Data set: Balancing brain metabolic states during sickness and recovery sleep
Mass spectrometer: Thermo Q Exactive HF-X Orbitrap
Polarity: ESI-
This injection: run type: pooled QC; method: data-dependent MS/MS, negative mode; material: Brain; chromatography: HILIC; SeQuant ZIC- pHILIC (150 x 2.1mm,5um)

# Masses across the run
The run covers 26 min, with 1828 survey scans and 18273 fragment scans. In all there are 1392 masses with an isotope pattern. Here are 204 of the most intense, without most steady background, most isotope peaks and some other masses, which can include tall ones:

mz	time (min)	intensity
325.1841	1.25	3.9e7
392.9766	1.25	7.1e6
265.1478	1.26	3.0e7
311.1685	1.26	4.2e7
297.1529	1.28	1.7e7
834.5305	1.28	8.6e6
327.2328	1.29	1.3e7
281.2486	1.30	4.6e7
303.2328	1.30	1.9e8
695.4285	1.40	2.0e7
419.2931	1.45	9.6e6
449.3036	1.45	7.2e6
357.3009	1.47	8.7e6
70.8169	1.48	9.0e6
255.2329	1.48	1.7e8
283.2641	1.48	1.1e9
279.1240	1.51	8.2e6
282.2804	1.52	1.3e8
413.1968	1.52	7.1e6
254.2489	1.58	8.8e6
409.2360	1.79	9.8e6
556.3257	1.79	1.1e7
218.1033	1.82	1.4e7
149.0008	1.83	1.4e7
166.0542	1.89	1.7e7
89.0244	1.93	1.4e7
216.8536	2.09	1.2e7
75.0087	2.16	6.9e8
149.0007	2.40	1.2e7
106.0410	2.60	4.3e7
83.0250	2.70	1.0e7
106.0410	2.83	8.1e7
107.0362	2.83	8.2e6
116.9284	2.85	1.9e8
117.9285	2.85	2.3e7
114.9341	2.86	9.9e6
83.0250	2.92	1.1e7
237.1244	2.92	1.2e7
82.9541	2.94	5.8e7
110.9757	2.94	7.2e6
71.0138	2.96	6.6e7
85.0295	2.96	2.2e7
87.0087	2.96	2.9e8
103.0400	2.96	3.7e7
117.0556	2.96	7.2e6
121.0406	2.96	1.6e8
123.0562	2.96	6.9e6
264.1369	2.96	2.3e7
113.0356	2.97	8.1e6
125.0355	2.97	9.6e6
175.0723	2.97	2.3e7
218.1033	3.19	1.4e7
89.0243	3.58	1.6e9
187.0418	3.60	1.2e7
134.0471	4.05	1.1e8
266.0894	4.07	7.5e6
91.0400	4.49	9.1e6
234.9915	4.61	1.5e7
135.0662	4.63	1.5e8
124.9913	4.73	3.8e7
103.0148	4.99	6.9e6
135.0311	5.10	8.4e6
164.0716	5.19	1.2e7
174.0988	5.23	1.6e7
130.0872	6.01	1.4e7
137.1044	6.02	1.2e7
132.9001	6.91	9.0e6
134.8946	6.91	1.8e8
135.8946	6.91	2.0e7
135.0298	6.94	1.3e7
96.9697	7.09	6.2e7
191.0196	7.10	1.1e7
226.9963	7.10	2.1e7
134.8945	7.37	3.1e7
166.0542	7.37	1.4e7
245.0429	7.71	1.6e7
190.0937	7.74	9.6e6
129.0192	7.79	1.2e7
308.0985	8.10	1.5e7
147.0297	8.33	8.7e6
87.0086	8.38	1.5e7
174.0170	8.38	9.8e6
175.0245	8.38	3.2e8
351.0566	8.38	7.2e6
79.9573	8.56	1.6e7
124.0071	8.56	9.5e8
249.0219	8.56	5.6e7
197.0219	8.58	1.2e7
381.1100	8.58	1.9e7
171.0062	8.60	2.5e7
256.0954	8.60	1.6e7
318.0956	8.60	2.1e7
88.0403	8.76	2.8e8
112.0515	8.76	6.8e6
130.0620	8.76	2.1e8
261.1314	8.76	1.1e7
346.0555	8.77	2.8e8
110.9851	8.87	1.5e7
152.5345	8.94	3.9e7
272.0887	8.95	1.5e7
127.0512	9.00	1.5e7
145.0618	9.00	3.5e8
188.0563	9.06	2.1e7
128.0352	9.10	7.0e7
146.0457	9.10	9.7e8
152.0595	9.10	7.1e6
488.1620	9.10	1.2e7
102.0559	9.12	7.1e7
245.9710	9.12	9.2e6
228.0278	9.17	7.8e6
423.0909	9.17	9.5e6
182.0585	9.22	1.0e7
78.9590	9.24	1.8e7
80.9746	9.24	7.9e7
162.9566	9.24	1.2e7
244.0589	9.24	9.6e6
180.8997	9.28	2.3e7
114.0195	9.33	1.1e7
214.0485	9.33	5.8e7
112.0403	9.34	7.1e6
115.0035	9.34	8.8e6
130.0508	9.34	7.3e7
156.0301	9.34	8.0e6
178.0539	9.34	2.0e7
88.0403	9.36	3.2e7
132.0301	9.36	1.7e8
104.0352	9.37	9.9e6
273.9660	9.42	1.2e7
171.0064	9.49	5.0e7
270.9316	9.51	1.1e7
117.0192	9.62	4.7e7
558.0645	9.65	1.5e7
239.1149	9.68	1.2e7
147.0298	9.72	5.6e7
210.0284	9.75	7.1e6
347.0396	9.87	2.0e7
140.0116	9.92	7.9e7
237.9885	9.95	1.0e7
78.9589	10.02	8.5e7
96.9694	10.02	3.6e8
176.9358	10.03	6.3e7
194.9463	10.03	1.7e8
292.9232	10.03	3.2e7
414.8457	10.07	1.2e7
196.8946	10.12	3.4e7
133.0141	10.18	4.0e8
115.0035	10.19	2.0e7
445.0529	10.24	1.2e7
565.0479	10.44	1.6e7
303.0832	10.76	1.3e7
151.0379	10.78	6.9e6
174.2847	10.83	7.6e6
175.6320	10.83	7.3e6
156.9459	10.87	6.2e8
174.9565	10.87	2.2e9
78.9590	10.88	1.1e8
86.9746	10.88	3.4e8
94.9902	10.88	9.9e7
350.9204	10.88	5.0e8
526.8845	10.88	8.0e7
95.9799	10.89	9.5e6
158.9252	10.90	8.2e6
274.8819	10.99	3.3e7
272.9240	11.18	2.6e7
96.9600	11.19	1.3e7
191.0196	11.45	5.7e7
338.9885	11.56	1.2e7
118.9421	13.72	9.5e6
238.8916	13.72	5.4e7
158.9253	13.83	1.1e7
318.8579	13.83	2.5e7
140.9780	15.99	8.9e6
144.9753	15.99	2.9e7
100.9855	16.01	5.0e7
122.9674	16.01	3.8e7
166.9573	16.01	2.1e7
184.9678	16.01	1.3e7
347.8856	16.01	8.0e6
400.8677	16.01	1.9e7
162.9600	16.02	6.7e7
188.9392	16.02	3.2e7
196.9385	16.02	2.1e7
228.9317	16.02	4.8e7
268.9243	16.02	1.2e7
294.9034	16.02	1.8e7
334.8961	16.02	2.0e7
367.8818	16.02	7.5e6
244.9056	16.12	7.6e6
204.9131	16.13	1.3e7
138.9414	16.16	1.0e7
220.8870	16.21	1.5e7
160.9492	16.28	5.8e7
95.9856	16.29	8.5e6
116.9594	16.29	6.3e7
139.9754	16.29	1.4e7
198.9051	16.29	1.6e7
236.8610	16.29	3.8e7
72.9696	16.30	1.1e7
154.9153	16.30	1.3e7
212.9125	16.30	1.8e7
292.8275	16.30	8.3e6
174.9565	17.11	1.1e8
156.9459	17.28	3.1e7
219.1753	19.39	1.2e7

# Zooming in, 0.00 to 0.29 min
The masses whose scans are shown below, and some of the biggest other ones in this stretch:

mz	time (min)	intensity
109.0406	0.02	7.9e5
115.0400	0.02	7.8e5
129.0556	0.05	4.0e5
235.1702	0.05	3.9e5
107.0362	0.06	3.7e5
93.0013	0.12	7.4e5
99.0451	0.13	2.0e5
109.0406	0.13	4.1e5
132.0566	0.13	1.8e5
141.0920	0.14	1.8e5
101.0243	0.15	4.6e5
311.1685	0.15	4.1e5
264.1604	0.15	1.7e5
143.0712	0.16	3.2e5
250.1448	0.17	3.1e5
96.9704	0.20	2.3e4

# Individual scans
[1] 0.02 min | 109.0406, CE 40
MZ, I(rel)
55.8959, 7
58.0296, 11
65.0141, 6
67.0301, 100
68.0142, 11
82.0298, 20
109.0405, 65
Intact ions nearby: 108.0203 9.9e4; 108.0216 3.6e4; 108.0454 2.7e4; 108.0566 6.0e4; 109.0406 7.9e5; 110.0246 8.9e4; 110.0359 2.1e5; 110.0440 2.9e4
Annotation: Likely formula C5H6N2O ([M-H]-, ion C5H5N2O-). Confidence 0.97.
Ranked candidates for C5H6N2O [M-H]-:
N-[(Z)-2-cyanoethenyl]acetamide, CC(=O)NC=CC#N: 0.30
N-(1-cyanoethenyl)acetamide, C=C(C#N)NC(C)=O: 0.12
1-Acetylimidazole, CC(=O)n1ccnc1: 0.04
not listed: 0.54

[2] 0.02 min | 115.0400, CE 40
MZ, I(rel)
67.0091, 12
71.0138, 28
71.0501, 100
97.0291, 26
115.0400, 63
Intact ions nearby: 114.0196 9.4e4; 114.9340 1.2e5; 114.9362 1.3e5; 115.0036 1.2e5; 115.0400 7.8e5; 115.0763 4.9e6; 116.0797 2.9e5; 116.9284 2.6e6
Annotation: Likely formula C5H8O3 ([M-H]-, ion C5H7O3-). Confidence 0.99.
Ranked candidates for C5H8O3 [M-H]-:
Levulinic acid, CC(=O)CCC(=O)O: 0.34
5-oxopentanoate, O=CCCCC(=O)O: 0.15
not listed: 0.51

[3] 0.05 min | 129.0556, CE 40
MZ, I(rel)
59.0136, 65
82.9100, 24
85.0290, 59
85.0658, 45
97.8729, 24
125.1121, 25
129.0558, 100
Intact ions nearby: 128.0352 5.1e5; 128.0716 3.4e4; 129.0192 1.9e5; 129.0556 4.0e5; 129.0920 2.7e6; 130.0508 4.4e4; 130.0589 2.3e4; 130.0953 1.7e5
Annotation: Fragment formulas: 85.0290 C4H5O2-, 59.0136 C2H3O2-. The ion is C6H9O3-. Confidence 1.00.

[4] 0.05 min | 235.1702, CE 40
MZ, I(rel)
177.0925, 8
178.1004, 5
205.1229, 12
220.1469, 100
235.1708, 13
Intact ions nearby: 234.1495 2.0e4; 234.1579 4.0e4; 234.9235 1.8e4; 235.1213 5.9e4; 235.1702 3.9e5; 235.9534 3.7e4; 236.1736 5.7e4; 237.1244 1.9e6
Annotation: Likely formula C15H24O2 ([M-H]-, ion C15H23O2-). Confidence 0.98. Class: Phenols.
Ranked candidates for C15H24O2 [M-H]-:
2,6-di-tert-butyl-4-methoxyphenol, COc1cc(C(C)(C)C)c(O)c(C(C)(C)C)c1: 0.30
2,5-Di-tert-butyl-4-methoxyphenol, COc1cc(C(C)(C)C)c(O)cc1C(C)(C)C: 0.16
not listed: 0.54

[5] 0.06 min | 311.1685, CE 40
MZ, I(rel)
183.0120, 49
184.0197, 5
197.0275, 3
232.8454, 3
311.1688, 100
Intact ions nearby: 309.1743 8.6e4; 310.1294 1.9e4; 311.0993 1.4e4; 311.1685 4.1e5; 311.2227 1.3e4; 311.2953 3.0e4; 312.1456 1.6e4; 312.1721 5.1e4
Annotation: Fragment formulas: 197.0275 C9H9O3S-, 183.0120 C8H7O3S-. Likely formula C17H28O3S ([M-H]-, ion C17H27O3S-). Confidence 0.98. Class: Benzene and substituted derivatives.
Ranked candidates for C17H28O3S [M-H]-:
4-undecan-3-ylbenzenesulfonic acid, CCCCCCCCC(CC)c1ccc(S(=O)(=O)O)cc1: 0.13
4-undecan-6-ylbenzenesulfonic acid, CCCCCC(CCCCC)c1ccc(S(=O)(=O)O)cc1: 0.11
C11-LAS, CCCCCCC(CCCC)c1ccc(S(=O)(=O)O)cc1: 0.07
4-undecan-2-ylbenzenesulfonic acid, CCCCCCCCCC(C)c1ccc(S(=O)(=O)O)cc1: 0.07
not listed: 0.62

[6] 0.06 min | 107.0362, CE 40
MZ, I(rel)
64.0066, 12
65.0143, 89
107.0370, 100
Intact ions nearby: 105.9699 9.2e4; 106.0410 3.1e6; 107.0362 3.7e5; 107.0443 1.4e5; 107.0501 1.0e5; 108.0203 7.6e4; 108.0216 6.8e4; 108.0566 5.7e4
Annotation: Likely formula C4H4N4 ([M-H]-, ion C4H3N4-). Confidence 0.95.

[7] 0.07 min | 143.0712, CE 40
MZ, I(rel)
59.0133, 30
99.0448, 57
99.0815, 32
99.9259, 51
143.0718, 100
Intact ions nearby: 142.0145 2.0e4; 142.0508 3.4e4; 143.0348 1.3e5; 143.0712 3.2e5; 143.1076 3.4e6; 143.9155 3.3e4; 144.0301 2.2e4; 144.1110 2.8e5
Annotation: The ion is C7H11O3-. Confidence 1.00.

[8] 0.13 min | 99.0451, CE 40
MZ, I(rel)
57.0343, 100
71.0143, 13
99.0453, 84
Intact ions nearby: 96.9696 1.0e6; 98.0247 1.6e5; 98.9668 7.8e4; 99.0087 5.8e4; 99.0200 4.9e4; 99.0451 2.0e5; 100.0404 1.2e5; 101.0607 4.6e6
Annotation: Likely formula C5H8O2 ([M-H]-, ion C5H7O2-). Confidence 0.96.
Ranked candidates for C5H8O2 [M-H]-:
Acetylacetone, CC(=O)CC(C)=O: 0.04
3-hydroxy-3-methylcyclobutan-1-one, CC1(O)CC(=O)C1: 0.03
CCC(=O)C(C)=O: 0.03
not listed: 0.90

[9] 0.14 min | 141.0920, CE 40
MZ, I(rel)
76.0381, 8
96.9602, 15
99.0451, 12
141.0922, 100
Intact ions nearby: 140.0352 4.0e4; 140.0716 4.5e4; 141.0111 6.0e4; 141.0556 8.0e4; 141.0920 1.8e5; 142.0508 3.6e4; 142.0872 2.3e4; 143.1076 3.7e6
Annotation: Likely formula C8H14O2 ([M-H]-, ion C8H13O2-). The spectrum may be mixed.

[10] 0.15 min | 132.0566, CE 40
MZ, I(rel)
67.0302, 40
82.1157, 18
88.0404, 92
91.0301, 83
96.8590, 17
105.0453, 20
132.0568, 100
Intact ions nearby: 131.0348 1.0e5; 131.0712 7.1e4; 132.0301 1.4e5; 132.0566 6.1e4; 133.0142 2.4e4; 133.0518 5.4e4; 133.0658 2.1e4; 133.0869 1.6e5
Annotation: Likely formula C7H7N3 ([M-H]-, ion C7H6N3-). Confidence 0.74. The spectrum may be mixed.

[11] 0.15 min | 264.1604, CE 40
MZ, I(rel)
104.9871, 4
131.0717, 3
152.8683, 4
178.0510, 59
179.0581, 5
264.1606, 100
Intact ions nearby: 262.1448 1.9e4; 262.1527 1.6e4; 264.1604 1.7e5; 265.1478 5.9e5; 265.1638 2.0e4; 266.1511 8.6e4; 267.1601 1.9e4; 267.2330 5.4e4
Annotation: Likely formula C15H23NO3 ([M-H]-, ion C15H22NO3-). Confidence 0.71.

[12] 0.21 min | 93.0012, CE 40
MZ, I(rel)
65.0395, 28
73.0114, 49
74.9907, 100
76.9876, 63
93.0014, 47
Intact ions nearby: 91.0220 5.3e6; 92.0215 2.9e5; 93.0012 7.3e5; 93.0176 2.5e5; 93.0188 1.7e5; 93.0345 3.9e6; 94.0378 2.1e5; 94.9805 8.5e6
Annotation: Best ion formula, uncertain: C2H5O2S-. Another ion of the same compound would help confirm this. The spectrum may be mixed.

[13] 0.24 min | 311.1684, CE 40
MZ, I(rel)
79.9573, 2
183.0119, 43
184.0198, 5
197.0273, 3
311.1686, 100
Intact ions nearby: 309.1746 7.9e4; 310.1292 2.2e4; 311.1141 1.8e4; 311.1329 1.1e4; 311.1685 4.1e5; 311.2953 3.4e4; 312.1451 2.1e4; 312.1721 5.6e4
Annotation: Likely formula C17H28O3S ([M-H]-, ion C17H27O3S-). Confidence 0.98. Class: Benzene and substituted derivatives.
Ranked candidates for C17H28O3S [M-H]-:
4-undecan-3-ylbenzenesulfonic acid, CCCCCCCCC(CC)c1ccc(S(=O)(=O)O)cc1: 0.13
4-undecan-6-ylbenzenesulfonic acid, CCCCCC(CCCCC)c1ccc(S(=O)(=O)O)cc1: 0.11
C11-LAS, CCCCCCC(CCCC)c1ccc(S(=O)(=O)O)cc1: 0.07
4-undecan-2-ylbenzenesulfonic acid, CCCCCCCCCC(C)c1ccc(S(=O)(=O)O)cc1: 0.07
not listed: 0.62

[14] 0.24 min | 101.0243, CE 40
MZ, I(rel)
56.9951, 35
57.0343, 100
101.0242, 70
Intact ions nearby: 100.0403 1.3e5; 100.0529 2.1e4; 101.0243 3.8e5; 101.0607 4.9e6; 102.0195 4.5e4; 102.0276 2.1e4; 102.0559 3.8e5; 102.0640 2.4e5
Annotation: The ion is C4H5O3-. This scan alone may not settle the call. Confidence 0.98. The spectrum may be mixed.

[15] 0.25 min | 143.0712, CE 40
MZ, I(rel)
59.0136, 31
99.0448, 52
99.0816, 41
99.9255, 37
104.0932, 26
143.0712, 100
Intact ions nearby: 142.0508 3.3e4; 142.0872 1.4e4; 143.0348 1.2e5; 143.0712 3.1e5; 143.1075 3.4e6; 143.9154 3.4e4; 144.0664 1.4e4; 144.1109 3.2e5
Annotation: The ion is C7H11O3-. Confidence 1.00.

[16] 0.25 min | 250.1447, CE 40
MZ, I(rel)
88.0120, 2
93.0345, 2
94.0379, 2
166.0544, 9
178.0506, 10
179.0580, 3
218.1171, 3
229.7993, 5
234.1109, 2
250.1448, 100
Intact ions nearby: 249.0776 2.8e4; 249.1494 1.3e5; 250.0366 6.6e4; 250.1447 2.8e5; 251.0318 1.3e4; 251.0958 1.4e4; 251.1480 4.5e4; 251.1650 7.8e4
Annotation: Best ion formula, uncertain: C14H20NO3-. This spectrum alone may not be enough to confirm it.

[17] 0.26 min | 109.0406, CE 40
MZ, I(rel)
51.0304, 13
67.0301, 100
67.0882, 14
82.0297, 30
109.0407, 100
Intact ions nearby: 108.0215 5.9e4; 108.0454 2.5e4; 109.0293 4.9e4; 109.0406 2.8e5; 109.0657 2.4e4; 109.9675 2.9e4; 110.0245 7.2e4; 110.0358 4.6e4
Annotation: Fragment formulas: 82.0297 C4H4NO-, 67.0301 C3H3N2-. Likely formula C5H6N2O ([M-H]-, ion C5H5N2O-). Confidence 0.97.
Ranked candidates for C5H6N2O [M-H]-:
1-Acetylimidazole, CC(=O)n1ccnc1: 0.10
N-[(Z)-2-cyanoethenyl]acetamide, CC(=O)NC=CC#N: 0.04
not listed: 0.86

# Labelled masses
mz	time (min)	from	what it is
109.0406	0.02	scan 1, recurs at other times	probably C5H6N2O [M-H]- (perhaps background, or a peak's tail)
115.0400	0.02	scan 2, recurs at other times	probably C5H8O3 [M-H]- (perhaps background, or a peak's tail)
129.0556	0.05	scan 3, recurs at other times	C6H9O3- (perhaps background, or a peak's tail)
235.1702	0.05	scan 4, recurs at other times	probably C15H24O2 [M-H]- (perhaps background, or a peak's tail)
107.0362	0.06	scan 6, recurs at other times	probably C4H4N4 [M-H]- (perhaps background, or a peak's tail)
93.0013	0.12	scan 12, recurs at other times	tentatively C2H5O2S- (the spectrum may be mixed) (perhaps background, or a peak's tail)
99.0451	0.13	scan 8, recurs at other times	probably C5H8O2 [M-H]- (perhaps background, or a peak's tail)
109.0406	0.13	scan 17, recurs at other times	probably C5H6N2O [M-H]- (perhaps background, or a peak's tail)
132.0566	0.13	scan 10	probably C7H7N3 [M-H]- (the spectrum may be mixed)
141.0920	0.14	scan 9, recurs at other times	probably C8H14O2 [M-H]- (the spectrum may be mixed) (perhaps background, or a peak's tail)
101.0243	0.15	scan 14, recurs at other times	probably C4H5O3- (the spectrum may be mixed) (perhaps background, or a peak's tail)
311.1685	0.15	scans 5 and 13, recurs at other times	probably C17H28O3S [M-H]- (perhaps background, or a peak's tail)
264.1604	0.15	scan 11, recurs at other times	probably C15H23NO3 [M-H]- (perhaps background, or a peak's tail)
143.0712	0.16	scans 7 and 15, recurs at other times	C7H11O3- (perhaps background, or a peak's tail)
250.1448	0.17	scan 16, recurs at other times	tentatively C14H20NO3- (perhaps background, or a peak's tail)
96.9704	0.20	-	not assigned